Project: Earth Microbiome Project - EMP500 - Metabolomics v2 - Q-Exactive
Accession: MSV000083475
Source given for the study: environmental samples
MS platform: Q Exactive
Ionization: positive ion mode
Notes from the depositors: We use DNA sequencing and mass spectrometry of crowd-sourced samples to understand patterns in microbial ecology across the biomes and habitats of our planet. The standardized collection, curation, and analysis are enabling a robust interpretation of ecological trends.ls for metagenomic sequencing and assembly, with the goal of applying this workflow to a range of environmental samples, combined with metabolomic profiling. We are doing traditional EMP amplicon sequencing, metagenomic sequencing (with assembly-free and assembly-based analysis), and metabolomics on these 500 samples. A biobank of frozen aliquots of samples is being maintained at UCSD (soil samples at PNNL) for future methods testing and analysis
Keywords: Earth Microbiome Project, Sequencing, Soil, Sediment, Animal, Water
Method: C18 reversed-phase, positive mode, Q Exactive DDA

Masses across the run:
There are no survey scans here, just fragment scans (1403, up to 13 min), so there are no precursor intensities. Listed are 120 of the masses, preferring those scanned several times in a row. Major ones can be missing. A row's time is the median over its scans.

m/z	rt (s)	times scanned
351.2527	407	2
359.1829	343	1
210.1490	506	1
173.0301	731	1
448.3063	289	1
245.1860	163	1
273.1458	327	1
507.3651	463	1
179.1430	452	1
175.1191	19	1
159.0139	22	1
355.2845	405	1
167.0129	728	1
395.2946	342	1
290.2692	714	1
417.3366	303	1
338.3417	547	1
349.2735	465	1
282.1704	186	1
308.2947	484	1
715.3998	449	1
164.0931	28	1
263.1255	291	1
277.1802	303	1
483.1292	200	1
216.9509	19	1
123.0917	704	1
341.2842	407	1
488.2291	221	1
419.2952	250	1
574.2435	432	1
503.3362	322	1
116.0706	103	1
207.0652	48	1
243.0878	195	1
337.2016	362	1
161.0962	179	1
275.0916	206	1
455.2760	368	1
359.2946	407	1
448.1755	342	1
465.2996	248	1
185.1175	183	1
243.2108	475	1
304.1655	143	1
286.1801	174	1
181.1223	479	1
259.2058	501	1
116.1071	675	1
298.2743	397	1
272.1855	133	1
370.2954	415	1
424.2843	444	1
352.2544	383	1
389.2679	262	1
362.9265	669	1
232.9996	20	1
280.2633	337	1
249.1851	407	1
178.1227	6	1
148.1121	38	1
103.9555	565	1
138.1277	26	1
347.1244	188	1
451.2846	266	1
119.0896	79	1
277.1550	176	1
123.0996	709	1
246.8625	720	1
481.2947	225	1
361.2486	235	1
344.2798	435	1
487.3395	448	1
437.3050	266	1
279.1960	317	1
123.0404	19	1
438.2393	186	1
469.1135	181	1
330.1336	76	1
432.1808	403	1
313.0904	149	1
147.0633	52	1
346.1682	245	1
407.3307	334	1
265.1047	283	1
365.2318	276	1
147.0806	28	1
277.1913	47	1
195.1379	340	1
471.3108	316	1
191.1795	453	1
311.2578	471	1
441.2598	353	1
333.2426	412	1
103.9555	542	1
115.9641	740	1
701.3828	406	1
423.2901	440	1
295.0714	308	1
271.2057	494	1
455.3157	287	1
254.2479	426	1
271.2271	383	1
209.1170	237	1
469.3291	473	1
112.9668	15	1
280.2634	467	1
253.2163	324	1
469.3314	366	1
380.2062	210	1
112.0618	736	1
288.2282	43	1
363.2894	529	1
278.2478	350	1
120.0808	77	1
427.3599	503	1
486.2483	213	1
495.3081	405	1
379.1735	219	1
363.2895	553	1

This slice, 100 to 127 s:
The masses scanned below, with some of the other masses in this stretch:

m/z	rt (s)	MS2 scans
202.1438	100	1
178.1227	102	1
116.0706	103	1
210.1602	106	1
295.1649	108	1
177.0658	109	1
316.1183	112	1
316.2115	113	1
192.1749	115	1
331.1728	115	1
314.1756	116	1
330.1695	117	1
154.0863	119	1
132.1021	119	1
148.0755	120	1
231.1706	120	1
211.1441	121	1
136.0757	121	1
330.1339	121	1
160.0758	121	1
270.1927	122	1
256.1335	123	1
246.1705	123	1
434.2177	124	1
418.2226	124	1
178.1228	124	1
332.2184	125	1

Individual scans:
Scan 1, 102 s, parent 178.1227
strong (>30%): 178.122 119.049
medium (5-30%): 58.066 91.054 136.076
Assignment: Fragments: 136.076 C8H10NO+, 119.049 C8H7O+, 91.054 C7H7+, 58.066 C3H8N+. Composition C11H16NO+; not identified further. Estimated probability 1.00.
Possible structures for C11H16NO [M]+ (probability): (3-formylphenyl)methyl-trimethylazanium, C[N+](C)(C)Cc1cccc(C=O)c1, p=0.34; (2-formylphenyl)methyl-trimethylazanium, C[N+](C)(C)Cc1ccccc1C=O, p=0.27; trimethyl(phenacyl)azanium, C[N+](C)(C)CC(=O)c1ccccc1, p=0.16; (4-formylphenyl)methyl-trimethylazanium, C[N+](C)(C)Cc1ccc(C=O)cc1, p=0.04; other, p=0.19

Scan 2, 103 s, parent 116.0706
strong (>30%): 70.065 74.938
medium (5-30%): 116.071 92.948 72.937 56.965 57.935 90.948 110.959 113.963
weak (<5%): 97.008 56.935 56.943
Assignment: Losses from the precursor: CH2O2 to 70.065. [M+H]+ of C5H9NO2, probably Proline, O=C(O)C1CCCN1.

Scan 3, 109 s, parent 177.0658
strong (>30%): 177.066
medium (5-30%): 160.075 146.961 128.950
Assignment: Best ion formula, uncertain: C9H9N2O2+.

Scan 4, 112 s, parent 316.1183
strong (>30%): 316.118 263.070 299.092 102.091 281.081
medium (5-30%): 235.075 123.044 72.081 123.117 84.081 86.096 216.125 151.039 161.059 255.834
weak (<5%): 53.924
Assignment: Fragments: 299.092 C17H15O5+, 263.070 C17H11O3+, 102.091 C5H12NO+. Best ion formula, uncertain: C17H18NO5+. Estimated probability 0.76.

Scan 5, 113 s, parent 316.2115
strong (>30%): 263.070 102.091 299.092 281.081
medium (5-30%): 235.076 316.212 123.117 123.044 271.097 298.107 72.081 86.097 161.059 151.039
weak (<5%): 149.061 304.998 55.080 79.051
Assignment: Composition C16H30NO5+; not identified further. A better scan would help confirm this. Some main peaks are unassigned, so the spectrum may be mixed.

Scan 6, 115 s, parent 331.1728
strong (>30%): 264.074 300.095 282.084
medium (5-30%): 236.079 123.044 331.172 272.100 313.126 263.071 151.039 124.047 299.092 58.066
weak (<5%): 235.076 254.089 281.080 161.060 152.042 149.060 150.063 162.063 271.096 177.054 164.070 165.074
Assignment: Losses from the precursor: C3H9N to 272.100. Low-mass fragments fit 123.044 C7H7O2+, 58.066 C3H8N+. Formula: undetermined. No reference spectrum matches.

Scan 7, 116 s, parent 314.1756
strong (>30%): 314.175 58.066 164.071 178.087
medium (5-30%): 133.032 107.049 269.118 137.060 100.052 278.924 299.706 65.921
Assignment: Best ion formula, uncertain: C19H24NO3+. Estimated probability 0.84.

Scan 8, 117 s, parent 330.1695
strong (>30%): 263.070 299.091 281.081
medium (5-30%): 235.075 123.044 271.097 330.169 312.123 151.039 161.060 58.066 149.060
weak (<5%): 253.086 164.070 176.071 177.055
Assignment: Losses from the precursor: C3H9N to 271.097. Low-mass fragments fit 123.044 C7H7O2+. Formula: undetermined. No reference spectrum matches.

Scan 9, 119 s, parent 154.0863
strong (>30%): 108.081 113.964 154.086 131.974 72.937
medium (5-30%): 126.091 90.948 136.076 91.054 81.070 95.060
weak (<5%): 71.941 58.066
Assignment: Losses from the precursor: H2O to 136.076, CO to 126.091, CH2O2 to 108.081. Composition C8H12NO2+; not identified further. A better scan would help confirm this.

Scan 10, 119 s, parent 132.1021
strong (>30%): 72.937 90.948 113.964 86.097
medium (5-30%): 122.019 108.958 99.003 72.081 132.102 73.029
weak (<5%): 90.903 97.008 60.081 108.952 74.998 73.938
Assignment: Losses from the precursor: CH2O2 to 86.097. Composition C6H14NO2+; not identified further. Possibly formed in the source. Some main peaks are unassigned, so the spectrum may be mixed.

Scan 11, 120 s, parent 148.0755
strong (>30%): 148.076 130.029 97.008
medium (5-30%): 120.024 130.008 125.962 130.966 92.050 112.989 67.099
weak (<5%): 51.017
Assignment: Ion C9H10NO+, likely [M+H]+ of C9H9NO; structure open.

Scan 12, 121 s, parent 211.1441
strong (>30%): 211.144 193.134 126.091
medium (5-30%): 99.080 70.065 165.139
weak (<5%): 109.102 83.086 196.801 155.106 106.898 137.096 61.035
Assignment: Losses from the precursor: H2O to 193.134. Ion C11H19N2O2+, likely [M+H]+ of C11H18N2O2; structure open. A better scan would help confirm this. Estimated probability 0.85.
Possible structures for C11H18N2O2 [M+H]+ (probability): 1-[2-(2-oxopyrrolidin-1-yl)propyl]pyrrolidin-2-one, CC(CN1CCCC1=O)N1CCCC1=O, p=0.33; other, p=0.67

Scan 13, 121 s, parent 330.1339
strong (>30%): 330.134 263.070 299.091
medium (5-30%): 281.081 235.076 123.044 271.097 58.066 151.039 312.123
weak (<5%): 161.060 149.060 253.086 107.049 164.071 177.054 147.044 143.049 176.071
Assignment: Assigned ions: 299.091 C17H15O5+, 263.070 C17H11O3+. Ion C18H20NO5+, likely [M+H]+ of C18H19NO5; structure open. Estimated probability 0.93.

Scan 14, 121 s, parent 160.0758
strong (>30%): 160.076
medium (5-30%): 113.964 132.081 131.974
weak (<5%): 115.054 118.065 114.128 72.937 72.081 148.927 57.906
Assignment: Losses from the precursor: CO to 132.081, C2H2O to 118.065, CH3NO to 115.054. Ion C10H10NO+, likely [M+H]+ of C10H9NO; structure open.

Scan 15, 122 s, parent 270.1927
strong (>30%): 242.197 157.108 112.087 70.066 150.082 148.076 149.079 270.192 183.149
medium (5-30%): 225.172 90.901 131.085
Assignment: Losses from the precursor: CO to 242.197, CH3NO to 225.172. Assigned ions: 242.197 C11H24N5O+, 157.108 C6H13N4O+. Best ion formula, uncertain: C12H24N5O2+. Estimated probability 0.83.

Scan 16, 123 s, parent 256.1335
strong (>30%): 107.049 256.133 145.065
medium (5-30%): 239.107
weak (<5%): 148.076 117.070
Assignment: Composition C16H18NO2+; not identified further. Estimated probability 1.00. Likely class: Isoquinolines and derivatives.

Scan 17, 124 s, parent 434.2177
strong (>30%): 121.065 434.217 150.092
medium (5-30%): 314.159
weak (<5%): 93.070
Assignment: Candidate ion formulas, none certain: C23H32NO7+, score 0.89. Under C23H32NO7+: fragments: 314.159 C15H24NO6+, 150.092 C9H12NO+, 121.065 C8H9O+. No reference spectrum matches.

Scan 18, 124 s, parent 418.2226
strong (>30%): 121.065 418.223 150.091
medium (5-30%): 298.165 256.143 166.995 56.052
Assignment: Assigned ions: 298.165 C15H24NO5+, 150.091 C9H12NO+, 121.065 C8H9O+. Composition C23H32NO6+; not identified further. Estimated probability 0.97.

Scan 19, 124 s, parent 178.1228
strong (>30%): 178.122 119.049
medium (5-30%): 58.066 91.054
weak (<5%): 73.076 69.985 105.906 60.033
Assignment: Assigned product ions: 119.049 C8H7O+, 91.054 C7H7+, 58.066 C3H8N+. Composition C11H16NO+; not identified further. Estimated probability 1.00.
Possible structures for C11H16NO [M]+ (probability): (3-formylphenyl)methyl-trimethylazanium, C[N+](C)(C)Cc1cccc(C=O)c1, p=0.34; (2-formylphenyl)methyl-trimethylazanium, C[N+](C)(C)Cc1ccccc1C=O, p=0.27; trimethyl(phenacyl)azanium, C[N+](C)(C)CC(=O)c1ccccc1, p=0.16; (4-formylphenyl)methyl-trimethylazanium, C[N+](C)(C)Cc1ccc(C=O)cc1, p=0.04; other, p=0.19

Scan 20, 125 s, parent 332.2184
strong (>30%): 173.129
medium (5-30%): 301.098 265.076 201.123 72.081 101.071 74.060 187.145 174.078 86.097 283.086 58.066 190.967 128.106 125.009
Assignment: Assigned product ions: 201.123 C9H17N2O3+, 173.129 C8H17N2O2+, 72.081 C4H10N+. Ion C15H30N3O5+, likely [M+H]+ of C15H29N3O5; structure open. Estimated probability 0.95.
Possible structures for C15H29N3O5 [M+H]+ (probability): Thr-Val-Leu, CC(C)CC(NC(=O)C(NC(=O)C(N)C(C)O)C(C)C)C(=O)O, p=0.21; Thr-Val-Ile, CCC(C)C(NC(=O)C(NC(=O)C(N)C(C)O)C(C)C)C(=O)O, p=0.09; other, p=0.70

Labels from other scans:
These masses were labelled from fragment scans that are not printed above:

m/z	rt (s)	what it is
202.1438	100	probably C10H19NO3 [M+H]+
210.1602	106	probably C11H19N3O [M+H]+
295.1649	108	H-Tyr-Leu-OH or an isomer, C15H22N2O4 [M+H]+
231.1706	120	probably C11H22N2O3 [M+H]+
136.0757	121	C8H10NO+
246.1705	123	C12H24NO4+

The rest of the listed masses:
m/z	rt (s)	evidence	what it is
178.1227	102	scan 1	C11H16NO+
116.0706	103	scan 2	likely Proline, C5H9NO2 [M+H]+
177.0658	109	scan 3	tentatively C9H9N2O2+
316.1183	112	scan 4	tentatively C17H18NO5+
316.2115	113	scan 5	probably C16H30NO5+ (the spectrum may be mixed)
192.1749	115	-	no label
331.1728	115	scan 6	no label
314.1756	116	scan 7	tentatively C19H24NO3+
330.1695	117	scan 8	no label
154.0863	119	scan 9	probably C8H12NO2+
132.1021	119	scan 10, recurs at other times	probably C6H14NO2+ (the spectrum may be mixed) (perhaps background, or a peak's tail)
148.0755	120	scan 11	probably C9H9NO [M+H]+
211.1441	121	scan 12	probably C11H18N2O2 [M+H]+
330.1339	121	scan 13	probably C18H19NO5 [M+H]+
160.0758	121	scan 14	probably C10H9NO [M+H]+
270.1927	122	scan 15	tentatively C12H24N5O2+
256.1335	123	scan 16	C16H18NO2+
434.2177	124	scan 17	no label
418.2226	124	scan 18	C23H32NO6+
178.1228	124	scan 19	C11H16NO+
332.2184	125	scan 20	probably C15H29N3O5 [M+H]+